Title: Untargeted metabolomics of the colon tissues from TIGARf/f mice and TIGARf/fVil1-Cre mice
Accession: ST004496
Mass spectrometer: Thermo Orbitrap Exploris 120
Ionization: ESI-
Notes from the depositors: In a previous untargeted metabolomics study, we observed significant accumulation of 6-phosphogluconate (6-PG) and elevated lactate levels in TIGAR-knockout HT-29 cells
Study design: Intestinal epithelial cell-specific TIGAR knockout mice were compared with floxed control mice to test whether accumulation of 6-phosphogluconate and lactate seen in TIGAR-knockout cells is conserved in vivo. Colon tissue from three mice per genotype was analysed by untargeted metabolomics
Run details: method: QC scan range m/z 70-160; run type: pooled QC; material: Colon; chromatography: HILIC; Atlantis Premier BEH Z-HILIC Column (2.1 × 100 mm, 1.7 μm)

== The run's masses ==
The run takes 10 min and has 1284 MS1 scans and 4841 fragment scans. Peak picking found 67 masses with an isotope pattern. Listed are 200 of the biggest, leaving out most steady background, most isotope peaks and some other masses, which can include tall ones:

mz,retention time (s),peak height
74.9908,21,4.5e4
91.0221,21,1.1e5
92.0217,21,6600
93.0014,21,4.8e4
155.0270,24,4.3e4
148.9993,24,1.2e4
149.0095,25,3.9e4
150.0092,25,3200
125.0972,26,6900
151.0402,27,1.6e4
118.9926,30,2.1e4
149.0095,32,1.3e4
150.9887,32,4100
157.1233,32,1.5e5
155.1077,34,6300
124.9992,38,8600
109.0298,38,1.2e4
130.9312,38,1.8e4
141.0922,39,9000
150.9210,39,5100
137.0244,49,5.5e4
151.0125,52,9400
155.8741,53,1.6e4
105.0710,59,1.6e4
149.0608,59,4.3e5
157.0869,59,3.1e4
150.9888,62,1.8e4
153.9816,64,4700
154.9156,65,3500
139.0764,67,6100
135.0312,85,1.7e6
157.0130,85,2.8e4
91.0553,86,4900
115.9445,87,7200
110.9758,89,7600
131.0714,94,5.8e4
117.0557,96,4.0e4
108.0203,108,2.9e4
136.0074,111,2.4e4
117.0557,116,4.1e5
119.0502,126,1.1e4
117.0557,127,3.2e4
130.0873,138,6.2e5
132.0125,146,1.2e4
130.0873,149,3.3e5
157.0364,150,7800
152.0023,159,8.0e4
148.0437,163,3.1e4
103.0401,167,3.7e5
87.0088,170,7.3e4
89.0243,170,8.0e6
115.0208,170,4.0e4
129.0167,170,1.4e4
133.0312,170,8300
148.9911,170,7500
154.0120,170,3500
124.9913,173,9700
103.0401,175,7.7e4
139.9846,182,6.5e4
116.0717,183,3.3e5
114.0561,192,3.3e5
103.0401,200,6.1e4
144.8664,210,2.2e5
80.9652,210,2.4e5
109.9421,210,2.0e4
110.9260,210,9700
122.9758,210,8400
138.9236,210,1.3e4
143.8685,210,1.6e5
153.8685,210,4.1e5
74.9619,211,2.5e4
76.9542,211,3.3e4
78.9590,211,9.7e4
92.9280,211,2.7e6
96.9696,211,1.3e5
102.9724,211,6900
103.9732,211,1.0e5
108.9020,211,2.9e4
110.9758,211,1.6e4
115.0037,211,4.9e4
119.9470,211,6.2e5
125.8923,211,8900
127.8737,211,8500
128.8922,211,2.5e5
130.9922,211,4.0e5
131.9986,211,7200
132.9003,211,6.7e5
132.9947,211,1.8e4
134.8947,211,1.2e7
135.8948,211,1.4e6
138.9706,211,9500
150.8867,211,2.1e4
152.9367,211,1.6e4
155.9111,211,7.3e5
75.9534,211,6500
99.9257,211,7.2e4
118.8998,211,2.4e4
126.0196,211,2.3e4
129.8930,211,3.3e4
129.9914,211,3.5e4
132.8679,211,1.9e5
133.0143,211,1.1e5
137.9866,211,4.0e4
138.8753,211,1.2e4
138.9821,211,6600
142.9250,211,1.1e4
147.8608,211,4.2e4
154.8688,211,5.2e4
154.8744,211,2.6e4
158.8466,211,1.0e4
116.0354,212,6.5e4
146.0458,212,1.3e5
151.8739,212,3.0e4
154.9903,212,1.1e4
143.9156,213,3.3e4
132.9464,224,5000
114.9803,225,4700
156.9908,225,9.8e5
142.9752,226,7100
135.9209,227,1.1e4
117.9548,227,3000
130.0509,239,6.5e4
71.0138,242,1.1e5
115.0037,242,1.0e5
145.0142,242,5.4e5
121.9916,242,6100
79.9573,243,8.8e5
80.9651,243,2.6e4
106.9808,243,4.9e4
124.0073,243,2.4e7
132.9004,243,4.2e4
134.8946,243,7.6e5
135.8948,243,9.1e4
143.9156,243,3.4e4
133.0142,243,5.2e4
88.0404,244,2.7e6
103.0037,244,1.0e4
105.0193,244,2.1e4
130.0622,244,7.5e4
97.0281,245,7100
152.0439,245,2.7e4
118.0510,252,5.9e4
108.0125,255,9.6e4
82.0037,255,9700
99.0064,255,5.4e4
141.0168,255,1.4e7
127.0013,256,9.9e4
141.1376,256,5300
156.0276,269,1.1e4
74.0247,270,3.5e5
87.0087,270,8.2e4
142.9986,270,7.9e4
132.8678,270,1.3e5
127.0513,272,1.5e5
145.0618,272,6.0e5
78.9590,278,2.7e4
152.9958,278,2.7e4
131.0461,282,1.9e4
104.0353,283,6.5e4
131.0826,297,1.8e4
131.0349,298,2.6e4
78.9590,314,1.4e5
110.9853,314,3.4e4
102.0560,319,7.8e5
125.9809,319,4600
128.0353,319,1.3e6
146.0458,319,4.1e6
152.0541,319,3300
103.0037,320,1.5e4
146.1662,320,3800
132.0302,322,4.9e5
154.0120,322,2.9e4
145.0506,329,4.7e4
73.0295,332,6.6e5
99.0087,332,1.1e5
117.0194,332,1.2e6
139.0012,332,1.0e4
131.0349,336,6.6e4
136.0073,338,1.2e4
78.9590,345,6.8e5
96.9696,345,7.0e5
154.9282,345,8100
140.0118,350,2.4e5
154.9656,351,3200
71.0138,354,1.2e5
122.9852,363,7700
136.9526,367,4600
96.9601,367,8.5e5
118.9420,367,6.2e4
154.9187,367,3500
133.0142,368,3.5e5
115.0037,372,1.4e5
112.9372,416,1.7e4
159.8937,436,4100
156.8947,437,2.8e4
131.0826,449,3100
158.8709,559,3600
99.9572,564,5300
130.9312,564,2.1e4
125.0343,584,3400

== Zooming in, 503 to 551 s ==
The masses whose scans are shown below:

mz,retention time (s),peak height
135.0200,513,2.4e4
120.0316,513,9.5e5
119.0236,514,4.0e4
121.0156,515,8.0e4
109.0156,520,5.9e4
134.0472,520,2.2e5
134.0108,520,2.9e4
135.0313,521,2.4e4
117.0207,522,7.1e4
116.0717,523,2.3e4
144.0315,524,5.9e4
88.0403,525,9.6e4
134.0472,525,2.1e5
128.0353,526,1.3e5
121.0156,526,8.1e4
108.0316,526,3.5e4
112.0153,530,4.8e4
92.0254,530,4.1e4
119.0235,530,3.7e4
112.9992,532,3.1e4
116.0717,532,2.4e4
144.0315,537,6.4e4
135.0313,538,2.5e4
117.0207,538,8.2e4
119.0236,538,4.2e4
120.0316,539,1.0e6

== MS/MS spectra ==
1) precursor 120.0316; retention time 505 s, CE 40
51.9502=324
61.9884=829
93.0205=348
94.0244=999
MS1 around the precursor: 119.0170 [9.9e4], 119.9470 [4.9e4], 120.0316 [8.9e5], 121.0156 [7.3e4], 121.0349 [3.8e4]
Best ion formula, uncertain: C4H2N5-. A better scan would help confirm this. Some main peaks are unassigned, so the spectrum may be mixed.

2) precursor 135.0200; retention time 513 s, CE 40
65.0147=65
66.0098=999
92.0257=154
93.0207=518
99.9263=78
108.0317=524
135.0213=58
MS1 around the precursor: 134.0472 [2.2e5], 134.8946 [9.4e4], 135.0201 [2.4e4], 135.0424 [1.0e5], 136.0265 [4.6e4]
Best ion formula, uncertain: C6H3N2O2-. The spectrum may be mixed.

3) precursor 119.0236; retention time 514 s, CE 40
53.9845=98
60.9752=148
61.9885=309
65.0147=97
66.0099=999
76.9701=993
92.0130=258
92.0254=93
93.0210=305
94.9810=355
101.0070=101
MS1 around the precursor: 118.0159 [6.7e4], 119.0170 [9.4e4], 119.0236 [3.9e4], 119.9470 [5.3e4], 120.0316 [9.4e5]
No confident formula. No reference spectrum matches. The spectrum may be mixed.

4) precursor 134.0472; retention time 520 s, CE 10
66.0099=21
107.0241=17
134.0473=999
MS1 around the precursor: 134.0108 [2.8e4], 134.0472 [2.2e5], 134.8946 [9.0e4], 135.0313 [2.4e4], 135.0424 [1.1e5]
Composition C5H4N5-; not identified further. Confidence 1.00.

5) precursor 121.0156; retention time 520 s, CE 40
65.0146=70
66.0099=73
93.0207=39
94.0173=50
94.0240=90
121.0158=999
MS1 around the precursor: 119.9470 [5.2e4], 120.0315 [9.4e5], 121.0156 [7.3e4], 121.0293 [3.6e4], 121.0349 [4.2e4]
Best ion formula, uncertain: C4HN4O-. Confidence 0.66. The spectrum may be mixed.
Fragment ions:
65.0146: C3HN2- (loss of CN2O)
121.0158: C4HN4O- (precursor)

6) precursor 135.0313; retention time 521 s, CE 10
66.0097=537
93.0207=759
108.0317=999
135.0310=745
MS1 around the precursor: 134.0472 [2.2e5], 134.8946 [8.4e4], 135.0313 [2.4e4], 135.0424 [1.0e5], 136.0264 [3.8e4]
Composition C5H3N4O-; not identified further. Confidence 1.00. The spectrum may be mixed.

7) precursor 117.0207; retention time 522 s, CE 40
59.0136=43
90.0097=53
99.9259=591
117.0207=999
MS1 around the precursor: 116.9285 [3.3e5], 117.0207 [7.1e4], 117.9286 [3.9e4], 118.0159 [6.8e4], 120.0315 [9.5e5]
Reads as inorganic or metal-containing ion. A better scan would help confirm this. Confidence 0.78. The spectrum may be mixed.

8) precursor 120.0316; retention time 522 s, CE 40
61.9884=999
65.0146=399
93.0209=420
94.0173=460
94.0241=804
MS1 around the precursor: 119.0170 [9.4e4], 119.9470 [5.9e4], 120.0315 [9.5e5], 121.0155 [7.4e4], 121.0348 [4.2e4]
Best ion formula, uncertain: C4H2N5-. Some main peaks are unassigned, so the spectrum may be mixed.

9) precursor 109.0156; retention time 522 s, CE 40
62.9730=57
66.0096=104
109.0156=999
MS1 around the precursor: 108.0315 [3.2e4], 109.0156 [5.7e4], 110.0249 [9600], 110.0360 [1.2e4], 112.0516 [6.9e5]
Best ion formula, uncertain: C3HN4O-. A better scan would help confirm this. Confidence 0.71.

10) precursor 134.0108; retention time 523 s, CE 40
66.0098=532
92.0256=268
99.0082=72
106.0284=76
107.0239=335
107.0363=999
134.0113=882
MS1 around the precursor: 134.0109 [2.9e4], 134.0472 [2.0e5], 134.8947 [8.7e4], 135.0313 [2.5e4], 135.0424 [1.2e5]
No confident formula. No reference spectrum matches. The spectrum may be mixed.

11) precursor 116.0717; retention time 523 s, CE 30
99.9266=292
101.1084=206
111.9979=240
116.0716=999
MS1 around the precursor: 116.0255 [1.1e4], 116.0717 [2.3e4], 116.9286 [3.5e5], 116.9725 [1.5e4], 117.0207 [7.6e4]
Best ion formula, uncertain: C5H10NO2-. The spectrum may be mixed.

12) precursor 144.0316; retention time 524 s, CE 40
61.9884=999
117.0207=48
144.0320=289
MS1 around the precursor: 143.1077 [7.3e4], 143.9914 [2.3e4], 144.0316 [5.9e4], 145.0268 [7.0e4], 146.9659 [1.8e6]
Best ion formula, uncertain: C6H2N5-. Some main peaks are unassigned, so the spectrum may be mixed.

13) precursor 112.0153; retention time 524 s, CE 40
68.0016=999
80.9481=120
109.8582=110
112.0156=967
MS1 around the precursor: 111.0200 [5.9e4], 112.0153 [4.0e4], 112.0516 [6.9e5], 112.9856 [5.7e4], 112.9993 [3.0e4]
C3H2N3O2-; most likely C3H3N3O2 as [M-H]-. No structure assigned. Confidence 0.73. The spectrum may be mixed.
Fragment ions:
68.0016: C2N2O-•
112.0156: C3H2N3O2- (precursor)
Possible structures for C3H3N3O2 [M-H]- (probability):
Nitroimidazole, O=[N+]([O-])c1ncc[nH]1, p=0.26
none of these, p=0.74

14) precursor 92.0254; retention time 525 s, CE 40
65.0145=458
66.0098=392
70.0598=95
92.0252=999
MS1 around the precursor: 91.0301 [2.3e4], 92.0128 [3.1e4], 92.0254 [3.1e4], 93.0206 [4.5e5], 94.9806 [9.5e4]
C4H2N3-; most likely C4H3N3 as [M-H]-. No structure assigned. Confidence 0.90.
Fragment ions:
65.0145: C3HN2- (loss of HCN)
92.0252: C4H2N3- (precursor)

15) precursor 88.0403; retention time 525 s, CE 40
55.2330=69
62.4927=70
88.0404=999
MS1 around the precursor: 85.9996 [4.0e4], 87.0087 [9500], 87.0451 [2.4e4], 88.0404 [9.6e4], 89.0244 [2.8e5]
Best ion formula, uncertain: C3H6NO2-. A better scan would help confirm this.

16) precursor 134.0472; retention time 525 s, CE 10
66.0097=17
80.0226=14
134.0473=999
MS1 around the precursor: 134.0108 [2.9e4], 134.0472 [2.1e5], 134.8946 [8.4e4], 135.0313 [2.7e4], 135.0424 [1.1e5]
Composition C5H4N5-; not identified further. A better scan would help confirm this. Confidence 0.98.

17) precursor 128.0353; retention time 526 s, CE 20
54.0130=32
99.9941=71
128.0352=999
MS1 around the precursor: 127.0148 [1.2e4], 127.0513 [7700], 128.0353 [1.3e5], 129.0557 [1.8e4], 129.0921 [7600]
Best ion formula, uncertain: C5H6NO3-.

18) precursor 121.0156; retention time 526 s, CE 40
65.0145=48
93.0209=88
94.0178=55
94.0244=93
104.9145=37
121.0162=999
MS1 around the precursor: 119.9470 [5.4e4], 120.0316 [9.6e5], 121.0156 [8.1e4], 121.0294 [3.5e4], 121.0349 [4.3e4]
Best ion formula, uncertain: C4HN4O-. The spectrum may be mixed.

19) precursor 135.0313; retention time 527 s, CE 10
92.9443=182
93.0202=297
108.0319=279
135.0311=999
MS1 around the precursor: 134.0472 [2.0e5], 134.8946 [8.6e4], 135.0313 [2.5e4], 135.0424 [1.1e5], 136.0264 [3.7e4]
Best ion formula, uncertain: C5H3N4O-. The spectrum may be mixed.

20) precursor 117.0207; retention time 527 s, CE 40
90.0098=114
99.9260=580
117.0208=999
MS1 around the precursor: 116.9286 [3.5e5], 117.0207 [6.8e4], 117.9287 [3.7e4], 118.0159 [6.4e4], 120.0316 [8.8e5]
Reads as inorganic or metal-containing ion. Confidence 0.80. The spectrum may be mixed.

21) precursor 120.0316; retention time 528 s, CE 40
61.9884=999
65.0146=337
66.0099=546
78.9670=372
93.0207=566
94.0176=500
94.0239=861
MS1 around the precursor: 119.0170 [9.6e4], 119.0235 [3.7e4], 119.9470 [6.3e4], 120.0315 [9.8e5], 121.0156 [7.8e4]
Best ion formula, uncertain: C4H2N5-. Some main peaks are unassigned, so the spectrum may be mixed.

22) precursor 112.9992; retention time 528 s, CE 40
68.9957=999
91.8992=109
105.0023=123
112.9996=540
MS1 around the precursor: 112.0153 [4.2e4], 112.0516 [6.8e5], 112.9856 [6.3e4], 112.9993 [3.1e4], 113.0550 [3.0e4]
C3HN2O3-; most likely C3H2N2O3 as [M-H]-. No structure assigned. The spectrum may be mixed.

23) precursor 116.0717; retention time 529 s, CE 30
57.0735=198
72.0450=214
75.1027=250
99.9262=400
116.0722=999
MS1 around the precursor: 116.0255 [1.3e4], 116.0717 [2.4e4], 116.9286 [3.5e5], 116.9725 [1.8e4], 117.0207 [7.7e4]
C5H10NO2-; most likely C5H11NO2 as [M-H]-. No structure assigned. The spectrum may be mixed.

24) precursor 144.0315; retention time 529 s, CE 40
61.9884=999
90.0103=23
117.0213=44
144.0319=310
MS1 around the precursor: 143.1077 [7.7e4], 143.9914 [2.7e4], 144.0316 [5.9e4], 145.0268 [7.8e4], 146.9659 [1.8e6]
Best ion formula, uncertain: C6H2N5-. Some main peaks are unassigned, so the spectrum may be mixed.

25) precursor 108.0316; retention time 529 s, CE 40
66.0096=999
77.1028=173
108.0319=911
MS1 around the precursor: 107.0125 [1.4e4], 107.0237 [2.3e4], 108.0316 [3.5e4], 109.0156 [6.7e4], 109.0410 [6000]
C3H2N5-; most likely C3H3N5 as [M-H]-. No structure assigned. A better scan would help confirm this. Confidence 0.84.

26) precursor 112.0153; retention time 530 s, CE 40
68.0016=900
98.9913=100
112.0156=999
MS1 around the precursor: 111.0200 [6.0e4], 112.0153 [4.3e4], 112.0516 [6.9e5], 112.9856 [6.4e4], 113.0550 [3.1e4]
Composition C3H2N3O2-; not identified further. A better scan would help confirm this. Confidence 0.97. The spectrum may be mixed.
Fragment ions:
68.0016: C2N2O-•
112.0156: C3H2N3O2- (precursor)

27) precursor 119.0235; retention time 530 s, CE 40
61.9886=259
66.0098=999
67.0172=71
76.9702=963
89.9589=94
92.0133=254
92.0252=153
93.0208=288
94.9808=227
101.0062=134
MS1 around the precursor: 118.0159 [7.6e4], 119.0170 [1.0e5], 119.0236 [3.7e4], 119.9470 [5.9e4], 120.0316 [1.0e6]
No confident formula. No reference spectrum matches. The spectrum may be mixed.

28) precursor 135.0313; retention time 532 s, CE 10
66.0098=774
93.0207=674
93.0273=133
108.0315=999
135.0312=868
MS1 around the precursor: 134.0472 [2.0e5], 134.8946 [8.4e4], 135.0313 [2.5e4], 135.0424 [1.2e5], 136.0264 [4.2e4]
Composition C5H3N4O-; not identified further. Confidence 1.00. The spectrum may be mixed.

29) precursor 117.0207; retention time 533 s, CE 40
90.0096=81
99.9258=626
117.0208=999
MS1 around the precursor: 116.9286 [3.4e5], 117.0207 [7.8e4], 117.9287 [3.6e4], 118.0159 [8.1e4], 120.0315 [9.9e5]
Reads as inorganic or metal-containing ion. Confidence 0.80. The spectrum may be mixed.

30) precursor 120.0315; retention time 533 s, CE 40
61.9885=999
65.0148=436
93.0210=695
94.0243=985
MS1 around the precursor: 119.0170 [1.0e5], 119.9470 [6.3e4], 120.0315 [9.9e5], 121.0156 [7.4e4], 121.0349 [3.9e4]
Best ion formula, uncertain: C4H2N5-. Some main peaks are unassigned, so the spectrum may be mixed.

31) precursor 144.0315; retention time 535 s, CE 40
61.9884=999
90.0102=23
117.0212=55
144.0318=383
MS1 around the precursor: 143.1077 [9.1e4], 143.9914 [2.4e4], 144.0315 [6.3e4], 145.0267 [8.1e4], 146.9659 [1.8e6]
Best ion formula, uncertain: C6H2N5-. Some main peaks are unassigned, so the spectrum may be mixed.

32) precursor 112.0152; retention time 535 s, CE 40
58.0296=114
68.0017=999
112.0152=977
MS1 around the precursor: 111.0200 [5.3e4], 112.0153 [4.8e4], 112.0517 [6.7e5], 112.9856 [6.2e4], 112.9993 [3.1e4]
Composition C3H2N3O2-; not identified further. Confidence 0.99.
Fragment ions:
68.0017: C2N2O-•
112.0152: C3H2N3O2- (precursor)

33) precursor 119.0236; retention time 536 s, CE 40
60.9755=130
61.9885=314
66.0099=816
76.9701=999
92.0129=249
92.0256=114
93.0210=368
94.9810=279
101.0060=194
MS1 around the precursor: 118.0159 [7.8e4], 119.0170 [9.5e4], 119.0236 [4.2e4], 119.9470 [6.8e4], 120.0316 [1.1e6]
No confident formula. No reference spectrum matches. The spectrum may be mixed.

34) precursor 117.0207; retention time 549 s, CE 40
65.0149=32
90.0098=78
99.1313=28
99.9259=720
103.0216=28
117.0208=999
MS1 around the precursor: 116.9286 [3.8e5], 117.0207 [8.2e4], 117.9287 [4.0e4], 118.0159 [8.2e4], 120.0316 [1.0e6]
Reads as inorganic or metal-containing ion. A better scan would help confirm this. Confidence 0.78. The spectrum may be mixed.

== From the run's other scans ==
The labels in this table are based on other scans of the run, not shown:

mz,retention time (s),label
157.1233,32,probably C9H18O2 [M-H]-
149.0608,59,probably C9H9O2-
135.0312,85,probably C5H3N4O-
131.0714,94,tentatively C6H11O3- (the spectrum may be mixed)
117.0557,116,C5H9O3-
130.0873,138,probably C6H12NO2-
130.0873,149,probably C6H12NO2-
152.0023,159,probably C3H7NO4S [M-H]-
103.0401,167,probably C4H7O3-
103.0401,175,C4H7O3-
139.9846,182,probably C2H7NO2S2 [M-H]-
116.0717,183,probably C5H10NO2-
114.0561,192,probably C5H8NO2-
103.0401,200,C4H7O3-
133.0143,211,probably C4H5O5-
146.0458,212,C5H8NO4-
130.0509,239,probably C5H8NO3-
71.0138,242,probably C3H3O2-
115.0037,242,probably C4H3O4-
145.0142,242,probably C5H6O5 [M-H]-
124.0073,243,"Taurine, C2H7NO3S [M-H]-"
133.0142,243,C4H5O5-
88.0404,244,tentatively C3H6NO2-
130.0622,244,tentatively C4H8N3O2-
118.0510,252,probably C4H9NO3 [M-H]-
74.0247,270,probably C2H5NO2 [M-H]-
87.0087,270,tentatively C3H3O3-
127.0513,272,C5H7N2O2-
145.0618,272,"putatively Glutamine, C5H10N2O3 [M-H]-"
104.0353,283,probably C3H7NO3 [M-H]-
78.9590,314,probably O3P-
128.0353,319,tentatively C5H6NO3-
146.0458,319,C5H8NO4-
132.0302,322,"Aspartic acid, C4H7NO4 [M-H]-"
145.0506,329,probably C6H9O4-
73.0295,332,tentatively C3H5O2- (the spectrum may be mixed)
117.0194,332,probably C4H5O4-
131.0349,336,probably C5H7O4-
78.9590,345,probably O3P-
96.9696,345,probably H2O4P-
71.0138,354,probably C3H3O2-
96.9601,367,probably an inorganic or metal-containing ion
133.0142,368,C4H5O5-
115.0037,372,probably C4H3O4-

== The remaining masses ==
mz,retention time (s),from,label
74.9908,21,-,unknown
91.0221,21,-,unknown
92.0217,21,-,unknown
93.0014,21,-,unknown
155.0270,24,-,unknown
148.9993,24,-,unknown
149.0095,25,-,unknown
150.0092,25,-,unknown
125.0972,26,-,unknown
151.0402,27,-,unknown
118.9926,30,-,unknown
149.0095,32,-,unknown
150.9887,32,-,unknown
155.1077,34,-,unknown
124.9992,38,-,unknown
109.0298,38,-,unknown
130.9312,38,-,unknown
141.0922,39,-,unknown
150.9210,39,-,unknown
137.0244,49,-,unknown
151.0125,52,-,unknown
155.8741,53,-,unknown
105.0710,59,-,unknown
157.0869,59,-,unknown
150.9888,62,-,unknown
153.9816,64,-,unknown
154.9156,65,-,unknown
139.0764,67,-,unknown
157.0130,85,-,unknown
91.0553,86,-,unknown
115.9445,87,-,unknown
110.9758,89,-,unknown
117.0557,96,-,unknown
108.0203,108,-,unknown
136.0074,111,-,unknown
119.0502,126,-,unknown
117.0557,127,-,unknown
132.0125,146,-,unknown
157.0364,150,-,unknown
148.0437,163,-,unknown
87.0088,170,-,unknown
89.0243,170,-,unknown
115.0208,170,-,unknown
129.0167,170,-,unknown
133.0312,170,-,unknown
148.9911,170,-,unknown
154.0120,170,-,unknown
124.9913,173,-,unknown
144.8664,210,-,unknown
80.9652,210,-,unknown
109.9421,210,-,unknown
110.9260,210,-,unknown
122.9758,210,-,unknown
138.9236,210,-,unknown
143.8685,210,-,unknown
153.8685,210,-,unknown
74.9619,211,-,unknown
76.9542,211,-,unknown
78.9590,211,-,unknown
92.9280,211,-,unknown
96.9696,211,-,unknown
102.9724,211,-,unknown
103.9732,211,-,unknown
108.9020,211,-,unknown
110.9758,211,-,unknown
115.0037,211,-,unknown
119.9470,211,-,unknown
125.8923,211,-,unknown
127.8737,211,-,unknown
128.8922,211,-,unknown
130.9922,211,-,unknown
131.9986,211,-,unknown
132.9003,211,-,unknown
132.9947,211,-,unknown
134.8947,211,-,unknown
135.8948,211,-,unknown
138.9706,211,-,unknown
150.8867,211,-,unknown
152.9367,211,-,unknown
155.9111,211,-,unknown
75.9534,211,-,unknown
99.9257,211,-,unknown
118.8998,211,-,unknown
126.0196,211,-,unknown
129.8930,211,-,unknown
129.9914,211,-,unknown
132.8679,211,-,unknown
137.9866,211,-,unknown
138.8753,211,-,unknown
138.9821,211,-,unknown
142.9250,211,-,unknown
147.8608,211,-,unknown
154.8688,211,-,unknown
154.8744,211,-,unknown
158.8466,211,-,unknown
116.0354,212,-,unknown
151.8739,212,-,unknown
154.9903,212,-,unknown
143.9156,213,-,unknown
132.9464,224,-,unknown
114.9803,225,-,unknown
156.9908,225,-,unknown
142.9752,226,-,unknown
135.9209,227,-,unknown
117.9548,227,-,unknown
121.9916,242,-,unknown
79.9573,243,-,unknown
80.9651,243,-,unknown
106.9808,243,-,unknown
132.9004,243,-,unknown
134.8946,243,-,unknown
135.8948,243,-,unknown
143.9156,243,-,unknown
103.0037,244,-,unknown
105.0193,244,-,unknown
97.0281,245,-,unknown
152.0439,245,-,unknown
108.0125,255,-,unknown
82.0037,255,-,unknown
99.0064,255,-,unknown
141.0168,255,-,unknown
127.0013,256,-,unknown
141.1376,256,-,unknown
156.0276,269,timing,probably [M-H+CH3COONa]- of the molecule that gives 74.0247 (C2H5NO2)
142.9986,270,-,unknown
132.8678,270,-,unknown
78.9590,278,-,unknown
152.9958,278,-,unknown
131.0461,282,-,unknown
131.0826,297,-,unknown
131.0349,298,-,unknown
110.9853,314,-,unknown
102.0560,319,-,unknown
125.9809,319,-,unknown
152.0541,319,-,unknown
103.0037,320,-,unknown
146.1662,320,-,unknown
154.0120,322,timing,probably [M+Na-2H]- of the molecule that gives 132.0302 (Aspartic acid)
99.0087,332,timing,probably [M-H-H2O]- of the molecule that gives 117.0194 (C4H6O4)
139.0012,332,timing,probably [M+Na-2H]- of the molecule that gives 117.0194 (C4H6O4)
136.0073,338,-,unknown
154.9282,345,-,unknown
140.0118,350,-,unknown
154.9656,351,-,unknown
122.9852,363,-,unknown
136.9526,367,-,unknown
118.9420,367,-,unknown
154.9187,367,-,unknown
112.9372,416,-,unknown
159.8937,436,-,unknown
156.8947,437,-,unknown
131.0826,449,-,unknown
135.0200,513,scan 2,tentatively C6H3N2O2- (the spectrum may be mixed)
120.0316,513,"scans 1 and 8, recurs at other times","tentatively C4H2N5- (the spectrum may be mixed) (perhaps background, or a peak's tail)"
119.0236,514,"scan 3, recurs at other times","unknown (perhaps background, or a peak's tail)"
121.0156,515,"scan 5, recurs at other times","tentatively C4HN4O- (the spectrum may be mixed) (perhaps background, or a peak's tail)"
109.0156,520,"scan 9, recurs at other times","tentatively C3HN4O- (perhaps background, or a peak's tail)"
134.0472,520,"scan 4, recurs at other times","C5H4N5- (perhaps background, or a peak's tail)"
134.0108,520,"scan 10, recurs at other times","unknown (perhaps background, or a peak's tail)"
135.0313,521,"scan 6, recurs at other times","C5H3N4O- (the spectrum may be mixed) (perhaps background, or a peak's tail)"
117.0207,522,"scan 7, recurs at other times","probably an inorganic or metal-containing ion (perhaps background, or a peak's tail)"
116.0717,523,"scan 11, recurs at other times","tentatively C5H10NO2- (the spectrum may be mixed) (perhaps background, or a peak's tail)"
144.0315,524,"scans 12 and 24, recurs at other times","tentatively C6H2N5- (the spectrum may be mixed) (perhaps background, or a peak's tail)"
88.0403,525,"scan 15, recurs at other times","tentatively C3H6NO2- (perhaps background, or a peak's tail)"
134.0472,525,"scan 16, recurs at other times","probably C5H4N5- (perhaps background, or a peak's tail)"
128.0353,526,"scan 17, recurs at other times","tentatively C5H6NO3- (perhaps background, or a peak's tail)"
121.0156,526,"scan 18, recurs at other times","tentatively C4HN4O- (the spectrum may be mixed) (perhaps background, or a peak's tail)"
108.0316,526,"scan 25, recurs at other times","probably C3H3N5 [M-H]- (perhaps background, or a peak's tail)"
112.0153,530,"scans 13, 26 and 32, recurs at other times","probably C3H3N3O2 [M-H]- (the spectrum may be mixed) (perhaps background, or a peak's tail)"
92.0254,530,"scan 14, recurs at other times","probably C4H3N3 [M-H]- (perhaps background, or a peak's tail)"
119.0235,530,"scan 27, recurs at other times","unknown (perhaps background, or a peak's tail)"
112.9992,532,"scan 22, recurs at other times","probably C3H2N2O3 [M-H]- (the spectrum may be mixed) (perhaps background, or a peak's tail)"
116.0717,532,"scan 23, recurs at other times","probably C5H11NO2 [M-H]- (the spectrum may be mixed) (perhaps background, or a peak's tail)"
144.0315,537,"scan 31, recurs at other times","tentatively C6H2N5- (the spectrum may be mixed) (perhaps background, or a peak's tail)"
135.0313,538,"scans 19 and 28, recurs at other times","tentatively C5H3N4O- (the spectrum may be mixed) (perhaps background, or a peak's tail)"
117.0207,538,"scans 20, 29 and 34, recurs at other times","probably an inorganic or metal-containing ion (perhaps background, or a peak's tail)"
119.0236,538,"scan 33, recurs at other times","unknown (perhaps background, or a peak's tail)"
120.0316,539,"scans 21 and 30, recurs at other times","tentatively C4H2N5- (the spectrum may be mixed) (perhaps background, or a peak's tail)"
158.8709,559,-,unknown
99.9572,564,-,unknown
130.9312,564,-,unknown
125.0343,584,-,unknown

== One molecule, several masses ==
- At 270 s, 2 masses probably come from one molecule, C2H5NO2: 74.0247 [M-H]- and 156.0276 [M-H+CH3COONa]-.
- At 322 s, 2 masses probably come from one molecule, Aspartic acid (C4H7NO4): 132.0302 [M-H]- and 154.0120 [M+Na-2H]-.
- At 332 s, 3 masses probably come from one molecule, C4H6O4: 117.0194 [M-H]-, 139.0012 [M+Na-2H]- and 99.0087 [M-H-H2O]-.